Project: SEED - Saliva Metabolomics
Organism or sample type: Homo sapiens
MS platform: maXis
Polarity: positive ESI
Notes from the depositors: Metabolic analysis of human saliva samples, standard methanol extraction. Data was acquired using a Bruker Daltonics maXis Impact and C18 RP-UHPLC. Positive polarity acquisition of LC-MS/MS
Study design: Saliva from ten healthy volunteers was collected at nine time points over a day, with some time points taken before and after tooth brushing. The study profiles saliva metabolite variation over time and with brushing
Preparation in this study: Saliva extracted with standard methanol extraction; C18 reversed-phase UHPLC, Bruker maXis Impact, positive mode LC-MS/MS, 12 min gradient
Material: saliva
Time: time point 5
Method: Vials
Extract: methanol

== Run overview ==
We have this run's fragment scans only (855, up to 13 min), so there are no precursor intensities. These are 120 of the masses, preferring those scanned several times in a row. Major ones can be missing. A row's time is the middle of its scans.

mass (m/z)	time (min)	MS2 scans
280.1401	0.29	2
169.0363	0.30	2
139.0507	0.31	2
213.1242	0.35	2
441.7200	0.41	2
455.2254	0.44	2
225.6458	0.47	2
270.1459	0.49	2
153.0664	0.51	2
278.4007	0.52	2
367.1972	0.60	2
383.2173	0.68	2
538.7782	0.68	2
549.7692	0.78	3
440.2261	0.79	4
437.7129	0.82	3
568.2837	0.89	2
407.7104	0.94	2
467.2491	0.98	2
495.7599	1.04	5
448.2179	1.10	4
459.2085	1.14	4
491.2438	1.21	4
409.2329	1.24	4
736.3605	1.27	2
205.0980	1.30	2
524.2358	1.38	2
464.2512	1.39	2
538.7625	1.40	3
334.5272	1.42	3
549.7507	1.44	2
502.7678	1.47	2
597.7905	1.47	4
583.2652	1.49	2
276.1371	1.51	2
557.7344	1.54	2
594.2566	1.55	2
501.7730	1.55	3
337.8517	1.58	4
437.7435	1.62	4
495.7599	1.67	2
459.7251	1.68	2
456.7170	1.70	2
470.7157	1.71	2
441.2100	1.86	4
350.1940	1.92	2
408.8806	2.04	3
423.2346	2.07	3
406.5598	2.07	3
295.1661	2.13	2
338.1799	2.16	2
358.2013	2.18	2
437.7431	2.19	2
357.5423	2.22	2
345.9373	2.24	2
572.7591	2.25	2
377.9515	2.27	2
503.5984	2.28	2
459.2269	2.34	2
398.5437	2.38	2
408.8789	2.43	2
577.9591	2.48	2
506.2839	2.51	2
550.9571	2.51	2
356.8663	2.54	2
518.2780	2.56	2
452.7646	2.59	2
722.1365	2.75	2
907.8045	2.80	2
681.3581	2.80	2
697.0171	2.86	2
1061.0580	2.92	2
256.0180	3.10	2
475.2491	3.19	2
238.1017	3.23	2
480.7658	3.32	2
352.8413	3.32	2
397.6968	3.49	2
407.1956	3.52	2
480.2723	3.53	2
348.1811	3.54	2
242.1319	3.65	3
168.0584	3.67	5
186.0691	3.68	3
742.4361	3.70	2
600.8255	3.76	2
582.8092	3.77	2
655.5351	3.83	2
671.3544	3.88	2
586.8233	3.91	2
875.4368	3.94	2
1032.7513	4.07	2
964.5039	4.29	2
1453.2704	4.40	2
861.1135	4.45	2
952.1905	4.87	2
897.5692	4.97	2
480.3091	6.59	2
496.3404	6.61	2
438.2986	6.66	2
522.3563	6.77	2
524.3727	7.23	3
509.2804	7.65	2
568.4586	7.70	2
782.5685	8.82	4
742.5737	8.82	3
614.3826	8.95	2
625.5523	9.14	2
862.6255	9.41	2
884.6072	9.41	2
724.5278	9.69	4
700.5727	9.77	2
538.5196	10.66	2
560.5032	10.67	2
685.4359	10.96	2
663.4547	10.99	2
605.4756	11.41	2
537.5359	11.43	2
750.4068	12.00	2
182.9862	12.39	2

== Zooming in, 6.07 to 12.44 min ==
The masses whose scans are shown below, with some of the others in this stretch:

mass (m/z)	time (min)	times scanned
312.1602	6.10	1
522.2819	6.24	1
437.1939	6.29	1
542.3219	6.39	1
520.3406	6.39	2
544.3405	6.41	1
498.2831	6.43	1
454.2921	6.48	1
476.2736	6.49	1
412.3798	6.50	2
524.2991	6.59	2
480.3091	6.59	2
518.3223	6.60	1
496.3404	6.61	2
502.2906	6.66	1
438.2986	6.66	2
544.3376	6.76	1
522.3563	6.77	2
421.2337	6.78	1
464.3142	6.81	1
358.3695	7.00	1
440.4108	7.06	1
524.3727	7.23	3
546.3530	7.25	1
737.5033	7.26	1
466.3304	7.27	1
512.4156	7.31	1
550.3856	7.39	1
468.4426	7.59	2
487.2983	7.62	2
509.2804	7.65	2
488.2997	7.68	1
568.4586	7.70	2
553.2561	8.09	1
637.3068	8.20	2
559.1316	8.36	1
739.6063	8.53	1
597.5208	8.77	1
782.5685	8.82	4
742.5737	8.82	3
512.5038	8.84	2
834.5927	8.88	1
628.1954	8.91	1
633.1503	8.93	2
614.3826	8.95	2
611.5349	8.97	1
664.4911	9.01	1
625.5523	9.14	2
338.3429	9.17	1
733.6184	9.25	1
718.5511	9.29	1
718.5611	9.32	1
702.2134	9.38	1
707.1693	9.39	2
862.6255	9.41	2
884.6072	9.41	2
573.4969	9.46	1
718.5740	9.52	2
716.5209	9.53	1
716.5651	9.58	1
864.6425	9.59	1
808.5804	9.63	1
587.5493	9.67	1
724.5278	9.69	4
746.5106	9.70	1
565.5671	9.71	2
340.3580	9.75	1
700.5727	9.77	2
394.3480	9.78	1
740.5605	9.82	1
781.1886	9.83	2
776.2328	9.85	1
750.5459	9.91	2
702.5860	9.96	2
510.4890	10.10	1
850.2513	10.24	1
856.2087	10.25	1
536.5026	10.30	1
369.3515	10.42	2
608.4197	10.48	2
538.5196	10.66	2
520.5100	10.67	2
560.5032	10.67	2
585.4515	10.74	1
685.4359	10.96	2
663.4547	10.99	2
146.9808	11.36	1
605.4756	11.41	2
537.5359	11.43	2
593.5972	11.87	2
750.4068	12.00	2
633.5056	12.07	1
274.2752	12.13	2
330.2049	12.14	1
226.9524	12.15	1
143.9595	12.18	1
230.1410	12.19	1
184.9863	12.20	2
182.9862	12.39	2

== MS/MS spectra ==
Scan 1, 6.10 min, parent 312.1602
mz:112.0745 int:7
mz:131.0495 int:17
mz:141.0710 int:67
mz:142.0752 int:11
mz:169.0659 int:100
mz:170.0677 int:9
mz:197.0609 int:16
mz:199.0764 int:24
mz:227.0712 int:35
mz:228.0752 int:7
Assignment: The ion is C19H22NO3+. Estimated probability 1.00. Class: Benzodioxoles.
Assigned peaks: 227.0712: C14H11O3+ loss of C5H11N; 199.0764: C13H11O2+ loss of C6H11NO; 197.0609: C13H9O2+ loss of C6H13NO; 169.0659: C12H9O+ loss of C7H13NO2; 141.0710: C11H9+ loss of C8H13NO3; 131.0495: C9H7O+ loss of C10H15NO2

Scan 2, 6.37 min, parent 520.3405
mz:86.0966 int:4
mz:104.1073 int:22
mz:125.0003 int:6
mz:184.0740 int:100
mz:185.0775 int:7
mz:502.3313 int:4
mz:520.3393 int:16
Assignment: [M+H]+ of LPC 18:2, C26H50NO7P (rule-based lipid annotation).
Assigned peaks: 520.3393: precursor; 184.0740: C5H15NO4P+; 125.0003: C2H6O4P+; 104.1073: C5H14NO+; 86.0966: C5H12N+

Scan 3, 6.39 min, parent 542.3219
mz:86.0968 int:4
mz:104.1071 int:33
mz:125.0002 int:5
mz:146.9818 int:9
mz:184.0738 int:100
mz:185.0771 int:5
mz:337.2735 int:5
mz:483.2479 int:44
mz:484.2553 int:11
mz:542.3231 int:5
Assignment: Elutes with scan 2, and the two masses fit one molecule, C26H50NO7P, as [M+H]+ there and [M+Na]+ here. That would make the ion C26H50NNaO7P+.
Assigned peaks: 542.3231: precursor; 483.2479: C23H41NaO7P+ loss of C3H9N; 146.9818: C2H5NaO4P+; 104.1071: C5H14NO+; 86.0968: C5H12N+

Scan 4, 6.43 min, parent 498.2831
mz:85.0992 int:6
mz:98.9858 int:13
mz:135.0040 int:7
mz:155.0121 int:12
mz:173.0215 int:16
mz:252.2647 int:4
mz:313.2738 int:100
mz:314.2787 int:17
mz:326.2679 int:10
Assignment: The ion is C22H45NO9P+. Estimated probability 1.00.
Assigned peaks: 326.2679: C19H36NO3+ loss of C3H9O6P; 313.2738: C19H37O3+ loss of C3H8NO6P; 173.0215: C3H10O6P+

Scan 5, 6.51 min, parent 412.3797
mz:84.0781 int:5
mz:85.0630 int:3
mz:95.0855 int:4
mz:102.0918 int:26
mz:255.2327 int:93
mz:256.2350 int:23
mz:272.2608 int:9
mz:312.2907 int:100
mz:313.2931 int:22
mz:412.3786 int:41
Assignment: Ion C25H50NO3+, likely [M+H]+ of C25H49NO3; structure open. Estimated probability 0.88. Class: Fatty Acyls.
Assigned peaks: 412.3786: precursor; 312.2907: C19H38NO2+ loss of C6H12O; 272.2608: C16H34NO2+ loss of C9H16O; 255.2327: C16H31O2+ loss of C9H19NO; 102.0918: C5H12NO+
Candidates for C25H49NO3 [M+H]+, with the chance of each: CCCCCCCCCCCCCC(=O)OCCN1C(C)(C)CC(O)CC1(C)C (in silico) 0.18; something else 0.82

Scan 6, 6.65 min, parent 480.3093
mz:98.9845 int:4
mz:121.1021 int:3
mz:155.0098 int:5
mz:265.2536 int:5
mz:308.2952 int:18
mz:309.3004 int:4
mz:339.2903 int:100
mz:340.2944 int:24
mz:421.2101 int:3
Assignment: lysophosphatidylethanolamine; LPE 18:1; C23H46NO7P; [M+H]+.
Assigned peaks: 339.2903: C21H39O3+ loss of C2H8NO4P; 308.2952: C20H38NO+ loss of C3H9O6P; 265.2536: C18H33O+; 155.0098: C3H8O5P+

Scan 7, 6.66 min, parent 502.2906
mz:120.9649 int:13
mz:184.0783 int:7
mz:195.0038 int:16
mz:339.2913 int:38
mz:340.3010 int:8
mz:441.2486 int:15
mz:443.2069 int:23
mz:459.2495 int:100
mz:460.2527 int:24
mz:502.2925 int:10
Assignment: Appears at about the same time as scan 6, and the two masses fit one molecule, C23H46NO7P, as [M+H]+ there and [M+Na]+ here. C23H46NO7P, [M+Na]+: LPE 18:1 or an isomer (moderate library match).
Assigned peaks: 502.2925: precursor; 459.2495: C21H41NaO7P+ loss of C2H5N; 339.2913: C21H39O3+ loss of C2H7NNaO4P; 195.0038: C3H9NaO6P+

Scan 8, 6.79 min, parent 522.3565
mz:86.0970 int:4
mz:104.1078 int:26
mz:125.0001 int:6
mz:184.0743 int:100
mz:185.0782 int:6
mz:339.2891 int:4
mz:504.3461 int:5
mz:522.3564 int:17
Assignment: [M+H]+ of LPC 18:1, C26H52NO7P (rule-based lipid annotation).
Assigned peaks: 522.3564: precursor; 504.3461: C26H51NO6P+ loss of H2O; 339.2891: C21H39O3+ loss of C5H14NO4P; 184.0743: C5H15NO4P+; 125.0001: C2H6O4P+; 104.1078: C5H14NO+; 86.0970: C5H12N+

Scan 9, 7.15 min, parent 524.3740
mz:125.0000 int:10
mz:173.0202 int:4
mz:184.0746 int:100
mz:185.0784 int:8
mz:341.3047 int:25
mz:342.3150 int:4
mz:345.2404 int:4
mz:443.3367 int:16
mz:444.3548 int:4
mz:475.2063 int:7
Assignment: The ion is C26H55NO7P+. Estimated probability 1.00. Class: Glycerophospholipids.
Assigned peaks: 341.3047: C21H41O3+ loss of C5H14NO4P; 184.0746: C5H15NO4P+; 125.0000: C2H6O4P+

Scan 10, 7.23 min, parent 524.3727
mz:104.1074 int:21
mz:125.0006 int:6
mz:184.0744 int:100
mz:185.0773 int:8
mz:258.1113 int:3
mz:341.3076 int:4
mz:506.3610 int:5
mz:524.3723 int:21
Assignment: [M+H]+ of LPC 18:0, C26H54NO7P (rule-based lipid annotation).
Assigned peaks: 524.3723: precursor; 506.3610: C26H53NO6P+ loss of H2O; 341.3076: C21H41O3+ loss of C5H14NO4P; 184.0744: C5H15NO4P+; 125.0006: C2H6O4P+; 104.1074: C5H14NO+

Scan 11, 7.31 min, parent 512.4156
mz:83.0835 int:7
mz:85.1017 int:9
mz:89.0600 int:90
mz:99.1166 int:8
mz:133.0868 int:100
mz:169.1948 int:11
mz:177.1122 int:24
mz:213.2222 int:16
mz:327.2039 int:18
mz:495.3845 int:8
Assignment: Level 3: related to the [M+NH4]+ ion of Polidocanol, CCCCCCCCCCCCOCCOCCOCCOCCOCCOCCOCCOCCOCCO, with -C4H8O2 (-88.0524 Da). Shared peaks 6, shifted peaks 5. Likely C26H54O8, observed as [M+NH4]+. The formula is firmer than the structure.
Assigned peaks: 327.2039: C14H31O8+ loss of C12H27N; 213.2222: C14H29O+; 177.1122: C8H17O4+; 169.1948: C12H25+; 133.0868: C6H13O3+; 99.1166: C7H15+; 89.0600: C4H9O2+; 85.1017: C6H13+

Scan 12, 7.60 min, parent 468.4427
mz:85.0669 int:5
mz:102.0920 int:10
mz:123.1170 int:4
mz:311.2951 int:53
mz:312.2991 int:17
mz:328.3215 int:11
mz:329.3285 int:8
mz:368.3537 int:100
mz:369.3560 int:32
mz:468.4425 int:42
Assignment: Tentatively CCCCCCCCCCCCCCCCCC(=O)OCCN1C(C)(C)CC(O)CC1(C)C or a related isomer (C29H57NO3, [M+H]+). Estimated probability 0.63.
Assigned peaks: 468.4425: precursor; 368.3537: C23H46NO2+ loss of C6H12O; 328.3215: C20H42NO2+ loss of C9H16O; 311.2951: C20H39O2+ loss of C9H19NO; 123.1170: C9H15+; 102.0920: C5H12NO+

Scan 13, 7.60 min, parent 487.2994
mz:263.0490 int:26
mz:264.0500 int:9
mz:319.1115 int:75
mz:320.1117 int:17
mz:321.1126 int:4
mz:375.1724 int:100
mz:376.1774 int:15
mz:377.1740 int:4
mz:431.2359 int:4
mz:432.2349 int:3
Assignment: Tentatively CC(C)(C)c1cc2c(c(C(C)(C)C)c1)OP(=O)(O)Oc1c(cc(C(C)(C)C)cc1C(C)(C)C)C2 (C29H43O4P, [M+H]+). Estimated probability 0.58.
Assigned peaks: 375.1724: C21H28O4P+ loss of C8H16; 319.1115: C17H20O4P+ loss of C12H24
Candidates for C29H43O4P [M+H]+, with the chance of each: CC(C)(C)c1cc2c(c(C(C)(C)C)c1)OP(=O)(O)Oc1c(cc(C(C)(C)C)cc1C(C)(C)C)C2 0.58; something else 0.42

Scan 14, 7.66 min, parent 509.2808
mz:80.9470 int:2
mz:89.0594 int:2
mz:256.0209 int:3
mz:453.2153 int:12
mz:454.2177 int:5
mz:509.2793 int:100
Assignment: Elutes with scan 13, and the two masses fit one molecule, C29H43O4P, as [M+H]+ there and [M+Na]+ here. Tentatively CC(C)(C)c1cc2c(c(C(C)(C)C)c1)OP(=O)(O)Oc1c(cc(C(C)(C)C)cc1C(C)(C)C)C2 (C29H43O4P, [M+Na]+). This ion alone may not settle the call. Estimated probability 0.53.
Assigned peaks: 509.2793: precursor; 453.2153: C25H35NaO4P+ loss of C4H8

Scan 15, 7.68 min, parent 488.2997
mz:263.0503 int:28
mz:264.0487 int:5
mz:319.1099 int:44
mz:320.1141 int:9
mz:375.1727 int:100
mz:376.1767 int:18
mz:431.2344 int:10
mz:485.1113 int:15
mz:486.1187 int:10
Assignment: Best ion formula, uncertain: C29H44O4P+. The selected precursor is its M+1 isotope peak. Estimated probability 0.67.

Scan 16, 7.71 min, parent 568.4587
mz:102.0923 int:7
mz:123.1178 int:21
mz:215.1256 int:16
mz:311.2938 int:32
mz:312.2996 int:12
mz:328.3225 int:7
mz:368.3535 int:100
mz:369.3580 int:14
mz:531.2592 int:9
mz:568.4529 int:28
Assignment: Ion C33H62NO6+, likely [M+H]+ of C33H61NO6; structure open. Estimated probability 0.84.
Assigned peaks: 568.4529: precursor; 368.3535: C23H46NO2+; 328.3225: C20H42NO2+; 311.2938: C20H39O2+; 123.1178: C9H15+; 102.0923: C5H12NO+
Candidates for C33H61NO6 [M+H]+, with the chance of each: CCCCCCCCCCCCCCCCCC(=O)OCCN1C(C)(C)CC(OC(=O)CCC(=O)O)CC1(C)C (in silico) 0.21; something else 0.79

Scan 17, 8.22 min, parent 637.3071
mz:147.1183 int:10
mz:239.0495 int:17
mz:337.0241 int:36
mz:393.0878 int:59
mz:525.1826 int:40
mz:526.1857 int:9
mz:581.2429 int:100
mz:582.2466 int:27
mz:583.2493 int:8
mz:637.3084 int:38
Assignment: Best ion formula, uncertain: C33H51O8P2+. Estimated probability 0.58.
Assigned peaks: 637.3084: precursor; 581.2429: C29H43O8P2+ loss of C4H8; 525.1826: C25H35O8P2+ loss of C8H16; 393.0878: C15H23O8P2+; 337.0241: C11H15O8P2+; 147.1183: C11H15+
Candidates for C33H50O8P2 [M+H]+, with the chance of each: CC(C)(C)c1ccc(OP2(=O)OCC3(CO2)COP(=O)(Oc2ccc(C(C)(C)C)cc2C(C)(C)C)OC3)c(C(C)(C)C)c1 0.47; something else 0.53

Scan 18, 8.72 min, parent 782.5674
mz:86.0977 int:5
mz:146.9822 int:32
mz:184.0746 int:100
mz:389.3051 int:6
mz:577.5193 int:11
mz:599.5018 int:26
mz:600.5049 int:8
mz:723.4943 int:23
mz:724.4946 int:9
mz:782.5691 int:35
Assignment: The ion is C42H82NNaO8P+. Estimated probability 0.97.
Assigned peaks: 782.5691: precursor; 724.4946: C38H72NNaO8P+ loss of C4H10; 723.4943: C39H73NaO8P+ loss of C3H9N; 146.9822: C2H5NaO4P+; 86.0977: C5H12N+

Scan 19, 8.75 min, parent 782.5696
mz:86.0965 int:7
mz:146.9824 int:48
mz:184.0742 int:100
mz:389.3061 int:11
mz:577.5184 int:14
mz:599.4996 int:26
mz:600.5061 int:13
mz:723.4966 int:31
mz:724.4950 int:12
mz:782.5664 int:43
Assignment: C42H82NO8P, [M+Na]+: PC 34:1 or an isomer (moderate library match). Sum composition; the individual chains are not resolved.
Assigned peaks: 782.5664: precursor; 724.4950: C38H72NNaO8P+ loss of C4H10; 723.4966: C39H73NaO8P+ loss of C3H9N; 146.9824: C2H5NaO4P+; 86.0965: C5H12N+

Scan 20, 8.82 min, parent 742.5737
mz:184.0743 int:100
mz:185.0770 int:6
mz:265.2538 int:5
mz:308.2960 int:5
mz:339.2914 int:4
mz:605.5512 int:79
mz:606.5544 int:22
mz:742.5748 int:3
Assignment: ether phosphatidylcholine; PC O-34:3; C42H80NO7P; [M+H]+.
Assigned peaks: 742.5748: precursor; 605.5512: C39H73O4+ loss of C3H8NO3P; 308.2960: C20H38NO+; 265.2538: C18H33O+; 184.0743: C5H15NO4P+

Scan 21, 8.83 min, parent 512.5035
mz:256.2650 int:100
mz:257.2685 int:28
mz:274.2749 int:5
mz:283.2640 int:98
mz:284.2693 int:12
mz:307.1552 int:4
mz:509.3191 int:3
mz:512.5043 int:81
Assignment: The ion is C32H66NO3+. Estimated probability 0.99.
Assigned peaks: 512.5043: precursor; 283.2640: C18H35O2+; 274.2749: C16H36NO2+; 256.2650: C16H34NO+

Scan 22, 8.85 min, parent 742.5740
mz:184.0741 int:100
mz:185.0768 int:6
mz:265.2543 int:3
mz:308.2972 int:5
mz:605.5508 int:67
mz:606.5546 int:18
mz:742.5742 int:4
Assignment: ether phosphatidylcholine; PC O-34:3; C42H80NO7P; [M+H]+. Only the total of carbons and double bonds is known.
Assigned peaks: 742.5742: precursor; 605.5508: C39H73O4+ loss of C3H8NO3P; 308.2972: C20H38NO+; 184.0741: C5H15NO4P+

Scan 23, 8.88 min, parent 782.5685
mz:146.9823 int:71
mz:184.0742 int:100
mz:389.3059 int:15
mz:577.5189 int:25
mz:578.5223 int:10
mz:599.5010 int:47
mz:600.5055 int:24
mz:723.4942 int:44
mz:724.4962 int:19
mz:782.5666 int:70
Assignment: C42H82NO8P, [M+Na]+: PC 34:1 or an isomer (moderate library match). Sum composition; the individual chains are not resolved.
Assigned peaks: 723.4942: C39H73NaO8P+ loss of C3H9N; 146.9823: C2H5NaO4P+

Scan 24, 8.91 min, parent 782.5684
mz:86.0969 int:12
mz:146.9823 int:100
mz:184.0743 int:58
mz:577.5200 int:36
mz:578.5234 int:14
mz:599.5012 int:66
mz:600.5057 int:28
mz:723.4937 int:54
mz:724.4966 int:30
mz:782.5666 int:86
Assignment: Ion C42H82NNaO8P+, likely [M+Na]+ of C42H82NO8P; structure open. Estimated probability 0.96.
Assigned peaks: 782.5666: precursor; 724.4966: C38H72NNaO8P+ loss of C4H10; 723.4937: C39H73NaO8P+ loss of C3H9N; 146.9823: C2H5NaO4P+; 86.0969: C5H12N+

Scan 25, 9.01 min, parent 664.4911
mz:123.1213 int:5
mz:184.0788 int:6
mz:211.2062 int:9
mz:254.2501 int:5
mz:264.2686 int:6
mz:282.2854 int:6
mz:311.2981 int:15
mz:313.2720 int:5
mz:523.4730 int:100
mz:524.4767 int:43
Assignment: The ion is C35H71NO8P+. Estimated probability 1.00.
Assigned peaks: 523.4730: C33H63O4+ loss of C2H8NO4P; 264.2686: C18H34N+; 254.2501: C16H32NO+; 211.2062: C14H27O+

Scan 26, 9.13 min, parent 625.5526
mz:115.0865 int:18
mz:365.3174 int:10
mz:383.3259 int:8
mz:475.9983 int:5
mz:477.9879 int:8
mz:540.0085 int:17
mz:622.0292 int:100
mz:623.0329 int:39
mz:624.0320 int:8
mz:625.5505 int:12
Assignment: The ion is C37H73N2O5+. Some main peaks are unassigned, so the spectrum may be mixed.

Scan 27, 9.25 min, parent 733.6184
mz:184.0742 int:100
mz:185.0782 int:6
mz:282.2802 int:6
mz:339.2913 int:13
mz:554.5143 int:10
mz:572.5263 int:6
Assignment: Ranked ion formulas (unconfirmed): C41H86N2O6P+, score 0.10. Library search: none.

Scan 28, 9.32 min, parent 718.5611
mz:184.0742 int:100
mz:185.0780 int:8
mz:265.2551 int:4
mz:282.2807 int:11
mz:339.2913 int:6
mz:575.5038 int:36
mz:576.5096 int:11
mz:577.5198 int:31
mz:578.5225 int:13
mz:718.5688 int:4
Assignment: Ranked ion formulas (unconfirmed): C41H77NNaO7+, score 0.09. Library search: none.

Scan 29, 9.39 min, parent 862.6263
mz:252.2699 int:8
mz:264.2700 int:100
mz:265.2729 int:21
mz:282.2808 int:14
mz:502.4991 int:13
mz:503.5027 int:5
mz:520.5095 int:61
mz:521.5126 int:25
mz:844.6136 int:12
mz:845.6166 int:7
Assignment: C46H87NO13, seen as [M+H]+: Hex2Cer 18:1;O2/16:0. Double-bond positions are not determined.
Assigned peaks: 844.6136: C46H86NO12+ loss of H2O; 520.5095: C34H66NO2+; 502.4991: C34H64NO+; 282.2808: C18H36NO+; 264.2700: C18H34N+; 252.2699: C17H34N+

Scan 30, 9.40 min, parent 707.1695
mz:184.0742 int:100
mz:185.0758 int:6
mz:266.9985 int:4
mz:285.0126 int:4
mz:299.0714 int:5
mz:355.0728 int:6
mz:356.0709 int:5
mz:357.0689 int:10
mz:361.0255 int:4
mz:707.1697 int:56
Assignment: Reads as siloxane background ion. This scan alone may not settle the call. Estimated probability 0.93.

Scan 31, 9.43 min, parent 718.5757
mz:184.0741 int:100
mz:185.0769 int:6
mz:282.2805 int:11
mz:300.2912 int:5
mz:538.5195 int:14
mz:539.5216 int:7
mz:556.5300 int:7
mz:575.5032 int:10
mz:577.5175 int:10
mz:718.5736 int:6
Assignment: Level 3: PC O-32:1 | C40H80NO7P | [M+H]+.
Assigned peaks: 718.5736: precursor; 577.5175: C37H69O4+; 575.5032: C37H67O4+; 556.5300: C34H70NO4+ loss of C6H11O3P; 538.5195: C34H68NO3+ loss of C6H13O4P; 300.2912: C18H38NO2+; 282.2805: C18H36NO+; 184.0741: C5H15NO4P+

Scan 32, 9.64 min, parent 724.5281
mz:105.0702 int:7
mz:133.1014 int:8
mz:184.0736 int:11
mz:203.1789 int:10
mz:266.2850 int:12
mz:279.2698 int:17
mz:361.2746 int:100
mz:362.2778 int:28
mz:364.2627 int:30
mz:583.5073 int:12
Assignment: The ion is C41H75NO7P+. Estimated probability 1.00.
Assigned peaks: 583.5073: C39H67O3+ loss of C2H8NO4P; 361.2746: C23H37O3+; 279.2698: C19H35O+; 266.2850: C18H36N+; 203.1789: C15H23+; 184.0736: C5H15NO4P+; 133.1014: C10H13+; 105.0702: C8H9+

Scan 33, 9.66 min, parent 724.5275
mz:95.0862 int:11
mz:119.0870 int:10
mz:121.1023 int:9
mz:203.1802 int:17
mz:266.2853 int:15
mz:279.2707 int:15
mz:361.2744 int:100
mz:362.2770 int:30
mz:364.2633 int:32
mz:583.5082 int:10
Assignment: The ion is C41H75NO7P+. Estimated probability 1.00. Class: Glycerophospholipids.
Assigned peaks: 583.5082: C39H67O3+ loss of C2H8NO4P; 361.2744: C23H37O3+; 279.2707: C19H35O+; 266.2853: C18H36N+; 203.1802: C15H23+; 121.1023: C9H13+; 119.0870: C9H11+; 95.0862: C7H11+

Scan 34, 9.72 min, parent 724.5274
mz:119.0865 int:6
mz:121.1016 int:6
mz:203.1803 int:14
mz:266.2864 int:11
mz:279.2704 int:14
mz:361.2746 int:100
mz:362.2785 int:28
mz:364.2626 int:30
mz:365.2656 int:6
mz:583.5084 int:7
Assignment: Ion C41H75NO7P+, likely [M+H]+ of C41H74NO7P; structure open. Estimated probability 0.97.
Assigned peaks: 583.5084: C39H67O3+ loss of C2H8NO4P; 361.2746: C23H37O3+; 279.2704: C19H35O+; 266.2864: C18H36N+; 203.1803: C15H23+; 121.1016: C9H13+; 119.0865: C9H11+

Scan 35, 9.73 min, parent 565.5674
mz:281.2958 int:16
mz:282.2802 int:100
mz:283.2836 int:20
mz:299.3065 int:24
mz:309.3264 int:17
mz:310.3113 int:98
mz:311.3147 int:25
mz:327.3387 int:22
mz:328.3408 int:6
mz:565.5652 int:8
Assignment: Likely N-[2-(hexadecanoylamino)ethyl]octadecanamide, CCCCCCCCCCCCCCCCCC(=O)NCCNC(=O)CCCCCCCCCCCCCCC or a close isomer (C36H72N2O2, [M+H]+). Estimated probability 0.73.
Assigned peaks: 565.5652: precursor; 327.3387: C20H43N2O+; 310.3113: C20H40NO+; 309.3264: C20H41N2+; 299.3065: C18H39N2O+; 282.2802: C18H36NO+; 281.2958: C18H37N2+

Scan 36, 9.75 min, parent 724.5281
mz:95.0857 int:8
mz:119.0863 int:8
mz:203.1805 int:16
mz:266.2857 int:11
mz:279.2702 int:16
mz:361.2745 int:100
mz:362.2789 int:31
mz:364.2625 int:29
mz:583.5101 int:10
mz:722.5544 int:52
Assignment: Ion C41H75NO7P+, likely [M+H]+ of C41H74NO7P; structure open. Estimated probability 0.96. Class: Glycerophospholipids.
Assigned peaks: 583.5101: C39H67O3+ loss of C2H8NO4P; 361.2745: C23H37O3+; 279.2702: C19H35O+; 266.2857: C18H36N+; 203.1805: C15H23+; 119.0863: C9H11+; 95.0857: C7H11+

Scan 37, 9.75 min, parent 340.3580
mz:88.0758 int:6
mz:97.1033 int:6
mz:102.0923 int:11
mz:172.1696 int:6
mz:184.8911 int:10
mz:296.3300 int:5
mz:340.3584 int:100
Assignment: The ion is C22H46NO+. Estimated probability 0.92.
Assigned peaks: 340.3584: precursor; 296.3300: C20H42N+ loss of C2H4O; 172.1696: C10H22NO+ loss of C12H24; 102.0923: C5H12NO+; 88.0758: C4H10NO+
Candidates, with the chance of each: Docosanamide, CCCCCCCCCCCCCCCCCCCCCC(N)=O as [M+H]+ 0.16; Stearyldiethanolamine, CCCCCCCCCCCCCCCCCCN(CCO)CCO as [M+H-H2O]+ 0.04; something else 0.80

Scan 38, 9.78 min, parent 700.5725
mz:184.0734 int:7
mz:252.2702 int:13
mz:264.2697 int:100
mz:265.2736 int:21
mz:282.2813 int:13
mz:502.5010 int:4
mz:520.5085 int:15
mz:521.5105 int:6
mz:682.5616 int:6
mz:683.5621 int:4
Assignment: Level 3: HexCer 18:1;O2/16:0 | C40H77NO8 | [M+H]+. Double-bond positions are not determined.
Assigned peaks: 682.5616: C40H76NO7+ loss of H2O; 520.5085: C34H66NO2+ loss of C6H12O6; 502.5010: C34H64NO+ loss of C6H14O7; 282.2813: C18H36NO+; 264.2697: C18H34N+; 252.2702: C17H34N+

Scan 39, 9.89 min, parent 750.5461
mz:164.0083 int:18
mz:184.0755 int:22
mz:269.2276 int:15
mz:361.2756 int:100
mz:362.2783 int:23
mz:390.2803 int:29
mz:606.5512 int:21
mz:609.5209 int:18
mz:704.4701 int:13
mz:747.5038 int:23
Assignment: The ion is C43H77NO7P+. Estimated probability 1.00.
Assigned peaks: 361.2756: C23H37O3+; 269.2276: C20H29+; 184.0755: C12H10NO+

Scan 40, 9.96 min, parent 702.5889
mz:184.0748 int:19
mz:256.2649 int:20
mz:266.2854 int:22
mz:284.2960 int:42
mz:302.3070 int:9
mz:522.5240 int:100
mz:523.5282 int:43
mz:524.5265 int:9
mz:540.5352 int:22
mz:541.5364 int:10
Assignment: [M+H]+ of C40H79NO8. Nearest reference: HexCer 34:0;O2; the fit is partial.
Assigned peaks: 522.5240: C34H68NO2+ loss of C6H12O6; 302.3070: C18H40NO2+; 284.2960: C18H38NO+; 266.2854: C18H36N+; 256.2649: C16H34NO+

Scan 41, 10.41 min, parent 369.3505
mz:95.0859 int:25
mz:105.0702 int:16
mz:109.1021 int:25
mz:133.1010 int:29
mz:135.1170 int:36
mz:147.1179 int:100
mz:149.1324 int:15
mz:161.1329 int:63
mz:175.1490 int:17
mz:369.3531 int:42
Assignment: The ion is C27H45+. Estimated probability 1.00.
Assigned peaks: 369.3531: precursor; 175.1490: C13H19+ loss of C14H26; 161.1329: C12H17+; 149.1324: C11H17+; 147.1179: C11H15+; 135.1170: C10H15+; 133.1010: C10H13+; 109.1021: C8H13+; 105.0702: C8H9+; 95.0859: C7H11+

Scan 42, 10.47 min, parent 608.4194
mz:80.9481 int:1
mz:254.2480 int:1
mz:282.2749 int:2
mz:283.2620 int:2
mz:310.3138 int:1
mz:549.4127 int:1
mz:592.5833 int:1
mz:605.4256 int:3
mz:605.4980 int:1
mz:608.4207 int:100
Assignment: Best ion formula, uncertain: C36H60NNaO3P+. This ion alone may not settle the call.

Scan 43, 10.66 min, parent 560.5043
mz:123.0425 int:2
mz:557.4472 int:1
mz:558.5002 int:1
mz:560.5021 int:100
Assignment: The ion is C34H67NNaO3+. This ion alone may not settle the call.

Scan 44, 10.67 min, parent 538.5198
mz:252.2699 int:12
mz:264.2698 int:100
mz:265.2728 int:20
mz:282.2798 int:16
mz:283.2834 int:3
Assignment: The fragments point to ceramide: Cer 18:1;O2/16:0, C34H67NO3, [M+H]+. Double-bond positions are not determined.
Assigned peaks: 282.2798: C18H36NO+; 264.2698: C18H34N+; 252.2699: C17H34N+

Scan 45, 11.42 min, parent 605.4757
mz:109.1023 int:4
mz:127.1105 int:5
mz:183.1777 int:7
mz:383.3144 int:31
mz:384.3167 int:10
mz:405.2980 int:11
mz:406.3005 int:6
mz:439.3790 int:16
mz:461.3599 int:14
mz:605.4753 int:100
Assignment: Ion C35H66NaO6+, likely [M+Na]+ of C35H66O6; structure open. Estimated probability 0.99.
Assigned peaks: 605.4753: precursor; 461.3599: C27H50NaO4+ loss of C8H16O2; 405.2980: C23H42NaO4+; 109.1023: C8H13+

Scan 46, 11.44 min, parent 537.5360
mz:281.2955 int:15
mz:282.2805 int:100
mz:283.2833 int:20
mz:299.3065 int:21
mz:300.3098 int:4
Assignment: Tentatively N-[2-(hexadecanoylamino)ethyl]hexadecanamide, CCCCCCCCCCCCCCCC(=O)NCCNC(=O)CCCCCCCCCCCCCCC or a related isomer (C34H68N2O2, [M+H]+). Estimated probability 0.68. Class: Fatty Acyls.
Assigned peaks: 299.3065: C18H39N2O+; 282.2805: C18H36NO+; 281.2955: C18H37N2+

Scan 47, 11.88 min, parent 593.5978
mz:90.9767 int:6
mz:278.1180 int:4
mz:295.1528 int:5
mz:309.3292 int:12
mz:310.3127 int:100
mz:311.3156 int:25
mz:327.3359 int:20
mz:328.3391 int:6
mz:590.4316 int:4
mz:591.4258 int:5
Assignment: Best ion formula, uncertain: C38H77N2O2+. The call may need more than this one scan. Estimated probability 0.69.
Assigned peaks: 327.3359: C20H43N2O+; 310.3127: C20H40NO+; 309.3292: C20H41N2+
Candidates for C38H76N2O2 [M+H]+, with the chance of each: CCCCCCCCCCCCCCCCCC(=O)NCCNC(=O)CCCCCCCCCCCCCCCCC 0.41; something else 0.59

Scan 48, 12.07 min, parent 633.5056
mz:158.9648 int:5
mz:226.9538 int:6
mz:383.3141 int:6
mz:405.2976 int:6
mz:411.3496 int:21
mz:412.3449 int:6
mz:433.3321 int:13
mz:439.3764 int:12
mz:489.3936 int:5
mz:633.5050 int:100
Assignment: Ion C37H70NaO6+, likely [M+Na]+ of C37H70O6; structure open. This scan alone may not settle the call. Estimated probability 0.77.
Assigned peaks: 633.5050: precursor; 489.3936: C29H54NaO4+ loss of C8H16O2; 433.3321: C25H46NaO4+; 411.3496: C25H47O4+; 405.2976: C23H42NaO4+

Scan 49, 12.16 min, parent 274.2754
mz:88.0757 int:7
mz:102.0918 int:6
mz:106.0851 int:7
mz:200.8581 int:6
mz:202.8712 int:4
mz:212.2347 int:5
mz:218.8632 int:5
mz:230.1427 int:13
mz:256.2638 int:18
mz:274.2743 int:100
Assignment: Ion C16H36NO2+, likely [M+H]+ of C16H35NO2; structure open.

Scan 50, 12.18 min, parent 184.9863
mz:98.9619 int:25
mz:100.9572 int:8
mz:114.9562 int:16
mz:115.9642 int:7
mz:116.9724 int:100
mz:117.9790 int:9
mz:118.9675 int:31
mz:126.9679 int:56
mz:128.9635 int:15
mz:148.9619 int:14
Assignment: Reads as inorganic or metal-containing ion. Estimated probability 0.80.

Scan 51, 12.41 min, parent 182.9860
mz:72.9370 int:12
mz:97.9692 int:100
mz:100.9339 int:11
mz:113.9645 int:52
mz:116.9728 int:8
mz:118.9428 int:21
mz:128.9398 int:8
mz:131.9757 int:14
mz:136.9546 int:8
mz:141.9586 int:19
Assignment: Reads as inorganic or metal-containing ion. Estimated probability 0.80.

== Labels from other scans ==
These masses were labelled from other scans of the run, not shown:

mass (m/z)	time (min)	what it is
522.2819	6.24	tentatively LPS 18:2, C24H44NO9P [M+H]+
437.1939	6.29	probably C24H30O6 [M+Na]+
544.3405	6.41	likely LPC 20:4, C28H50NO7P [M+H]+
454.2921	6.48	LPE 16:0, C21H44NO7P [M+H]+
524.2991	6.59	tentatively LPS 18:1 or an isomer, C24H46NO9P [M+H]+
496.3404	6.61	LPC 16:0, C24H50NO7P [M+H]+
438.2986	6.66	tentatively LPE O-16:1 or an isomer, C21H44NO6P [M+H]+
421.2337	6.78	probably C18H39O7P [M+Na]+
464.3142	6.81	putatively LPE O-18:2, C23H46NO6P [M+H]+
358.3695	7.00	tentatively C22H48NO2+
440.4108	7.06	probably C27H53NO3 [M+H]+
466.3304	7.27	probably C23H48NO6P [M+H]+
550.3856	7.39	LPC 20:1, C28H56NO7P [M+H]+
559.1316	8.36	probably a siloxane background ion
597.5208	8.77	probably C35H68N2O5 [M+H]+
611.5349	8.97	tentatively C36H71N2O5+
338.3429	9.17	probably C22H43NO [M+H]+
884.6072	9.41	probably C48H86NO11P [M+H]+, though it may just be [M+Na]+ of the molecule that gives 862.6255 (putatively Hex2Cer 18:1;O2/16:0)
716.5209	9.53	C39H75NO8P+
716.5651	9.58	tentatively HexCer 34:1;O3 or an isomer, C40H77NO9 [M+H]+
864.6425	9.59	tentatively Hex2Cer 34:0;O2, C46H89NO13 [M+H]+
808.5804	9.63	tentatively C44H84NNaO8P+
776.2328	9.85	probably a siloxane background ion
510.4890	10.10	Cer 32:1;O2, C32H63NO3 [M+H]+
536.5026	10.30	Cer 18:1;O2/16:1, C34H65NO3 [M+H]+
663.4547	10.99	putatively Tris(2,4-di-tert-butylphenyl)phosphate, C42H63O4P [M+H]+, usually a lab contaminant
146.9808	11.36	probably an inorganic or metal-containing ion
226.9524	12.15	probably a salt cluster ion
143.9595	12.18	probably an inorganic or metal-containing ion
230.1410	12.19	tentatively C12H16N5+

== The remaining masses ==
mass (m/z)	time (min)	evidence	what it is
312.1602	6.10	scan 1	C19H22NO3+
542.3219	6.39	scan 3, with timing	probably [M+Na]+ of the molecule that gives 520.3406 (LPC 18:2)
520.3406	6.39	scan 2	LPC 18:2, C26H50NO7P [M+H]+
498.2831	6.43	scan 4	C22H45NO9P+
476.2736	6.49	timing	probably [M+Na]+ of the molecule that gives 454.2921 (LPE 16:0)
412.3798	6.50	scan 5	probably C25H49NO3 [M+H]+
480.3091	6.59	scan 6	LPE 18:1, C23H46NO7P [M+H]+
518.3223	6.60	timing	probably [M+Na]+ of the molecule that gives 496.3404 (LPC 16:0)
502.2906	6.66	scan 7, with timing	probably [M+Na]+ of the molecule that gives 480.3091 (LPE 18:1)
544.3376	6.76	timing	probably [M+Na]+ of the molecule that gives 522.3563 (LPC 18:1)
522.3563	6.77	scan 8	LPC 18:1, C26H52NO7P [M+H]+
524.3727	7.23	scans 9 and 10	LPC 18:0, C26H54NO7P [M+H]+
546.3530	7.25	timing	probably [M+Na]+ of the molecule that gives 524.3727 (LPC 18:0)
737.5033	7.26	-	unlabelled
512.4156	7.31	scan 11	probably C26H54O8 [M+NH4]+
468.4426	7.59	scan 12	tentatively CCCCCCCCCCCCCCCCCC(=O)OCCN1C(C)(C)CC(O)CC1(C)C or an isomer, C29H57NO3 [M+H]+, usually a lab contaminant
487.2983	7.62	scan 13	tentatively CC(C)(C)c1cc2c(c(C(C)(C)C)c1)OP(=O)(O)Oc1c(cc(C(C)(C)C)cc1C(C)(C)C)C2, C29H43O4P [M+H]+, usually a lab contaminant
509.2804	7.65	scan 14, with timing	probably [M+Na]+ of the molecule that gives 487.2983 (C29H43O4P), usually a lab contaminant
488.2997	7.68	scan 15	perhaps an isotope peak of C29H44O4P+
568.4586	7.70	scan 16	probably C33H61NO6 [M+H]+
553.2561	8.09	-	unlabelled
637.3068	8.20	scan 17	tentatively C33H51O8P2+
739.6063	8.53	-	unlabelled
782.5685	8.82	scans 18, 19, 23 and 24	tentatively PC 34:1 or an isomer, C42H82NO8P [M+Na]+
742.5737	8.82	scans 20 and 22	PC O-34:3, C42H80NO7P [M+H]+
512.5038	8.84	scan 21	C32H66NO3+
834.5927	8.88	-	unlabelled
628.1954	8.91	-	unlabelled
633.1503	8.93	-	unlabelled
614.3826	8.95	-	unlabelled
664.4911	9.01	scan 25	C35H71NO8P+
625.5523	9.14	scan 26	probably C37H73N2O5+ (the spectrum may be mixed)
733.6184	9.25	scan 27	unlabelled
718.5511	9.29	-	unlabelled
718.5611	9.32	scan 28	unlabelled
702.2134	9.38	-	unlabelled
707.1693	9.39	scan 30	probably a siloxane background ion
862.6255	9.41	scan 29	putatively Hex2Cer 18:1;O2/16:0, C46H87NO13 [M+H]+
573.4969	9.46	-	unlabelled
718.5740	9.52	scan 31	PC O-32:1, C40H80NO7P [M+H]+
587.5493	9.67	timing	probably [M+Na]+ of the molecule that gives 565.5671 (likely N-[2-(hexadecanoylamino)ethyl]octadecanamide or an isomer), usually a lab contaminant
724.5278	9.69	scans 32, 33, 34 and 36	probably C41H74NO7P [M+H]+
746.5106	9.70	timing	probably [M+Na]+ of the molecule that gives 724.5278 (C41H74NO7P)
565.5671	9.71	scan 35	likely N-[2-(hexadecanoylamino)ethyl]octadecanamide or an isomer, C36H72N2O2 [M+H]+, usually a lab contaminant
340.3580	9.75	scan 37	C22H46NO+
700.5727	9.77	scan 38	HexCer 18:1;O2/16:0, C40H77NO8 [M+H]+
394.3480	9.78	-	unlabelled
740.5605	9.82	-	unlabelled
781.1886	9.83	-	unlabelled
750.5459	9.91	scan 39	C43H77NO7P+
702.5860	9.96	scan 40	tentatively HexCer 34:0;O2 or an isomer, C40H79NO8 [M+H]+
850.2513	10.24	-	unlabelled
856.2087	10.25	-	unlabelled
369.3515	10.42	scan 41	C27H45+
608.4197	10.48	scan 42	tentatively C36H60NNaO3P+
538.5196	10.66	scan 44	Cer 18:1;O2/16:0, C34H67NO3 [M+H]+
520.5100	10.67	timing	probably [M+H-H2O]+ of the molecule that gives 538.5196 (Cer 18:1;O2/16:0)
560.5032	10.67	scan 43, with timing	probably [M+Na]+ of the molecule that gives 538.5196 (Cer 18:1;O2/16:0)
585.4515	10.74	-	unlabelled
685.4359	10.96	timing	probably [M+Na]+ of the molecule that gives 663.4547 (putatively Tris(2,4-di-tert-butylphenyl)phosphate), usually a lab contaminant
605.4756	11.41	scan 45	probably C35H66O6 [M+Na]+
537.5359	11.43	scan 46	tentatively N-[2-(hexadecanoylamino)ethyl]hexadecanamide or an isomer, C34H68N2O2 [M+H]+, usually a lab contaminant
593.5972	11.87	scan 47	tentatively C38H77N2O2+
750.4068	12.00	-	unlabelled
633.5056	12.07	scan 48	probably C37H70O6 [M+Na]+
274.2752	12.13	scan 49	probably C16H35NO2 [M+H]+
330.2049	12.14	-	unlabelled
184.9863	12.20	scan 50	probably an inorganic or metal-containing ion
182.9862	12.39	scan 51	probably an inorganic or metal-containing ion

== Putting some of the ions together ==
- At 6.39 min, 2 masses probably come from one molecule, LPC 18:2 (C26H50NO7P): 520.3406 [M+H]+ and 542.3219 [M+Na]+.
- At 6.48 min, 2 masses probably come from one molecule, LPE 16:0 (C21H44NO7P): 454.2921 [M+H]+ and 476.2736 [M+Na]+.
- At 6.59 min, 2 masses probably come from one molecule, LPE 18:1 (C23H46NO7P): 480.3091 [M+H]+ and 502.2906 [M+Na]+.
- At 6.61 min, 2 masses probably come from one molecule, LPC 16:0 (C24H50NO7P): 496.3404 [M+H]+ and 518.3223 [M+Na]+.
- At 6.77 min, 2 masses probably come from one molecule, LPC 18:1 (C26H52NO7P): 522.3563 [M+H]+ and 544.3376 [M+Na]+.
- At 7.23 min, 2 masses probably come from one molecule, LPC 18:0 (C26H54NO7P): 524.3727 [M+H]+ and 546.3530 [M+Na]+.
- At 7.62 min, 2 masses probably come from one molecule, tentatively CC(C)(C)c1cc2c(c(C(C)(C)C)c1)OP(=O)(O)Oc1c(cc(C(C)(C)C)cc1C(C)(C)C)C2 (C29H43O4P), usually a lab contaminant: 487.2983 [M+H]+ and 509.2804 [M+Na]+.
- At 9.69 min, 2 masses probably come from one molecule, C41H74NO7P: 724.5278 [M+H]+ and 746.5106 [M+Na]+.
- At 9.71 min, 2 masses probably come from one molecule, likely N-[2-(hexadecanoylamino)ethyl]octadecanamide or an isomer (C36H72N2O2), usually a lab contaminant: 565.5671 [M+H]+ and 587.5493 [M+Na]+.
- At 10.66 min, 3 masses probably come from one molecule, Cer 18:1;O2/16:0 (C34H67NO3): 538.5196 [M+H]+, 560.5032 [M+Na]+ and 520.5100 [M+H-H2O]+.
- At 10.99 min, 2 masses probably come from one molecule, putatively Tris(2,4-di-tert-butylphenyl)phosphate (C42H63O4P), usually a lab contaminant: 663.4547 [M+H]+ and 685.4359 [M+Na]+.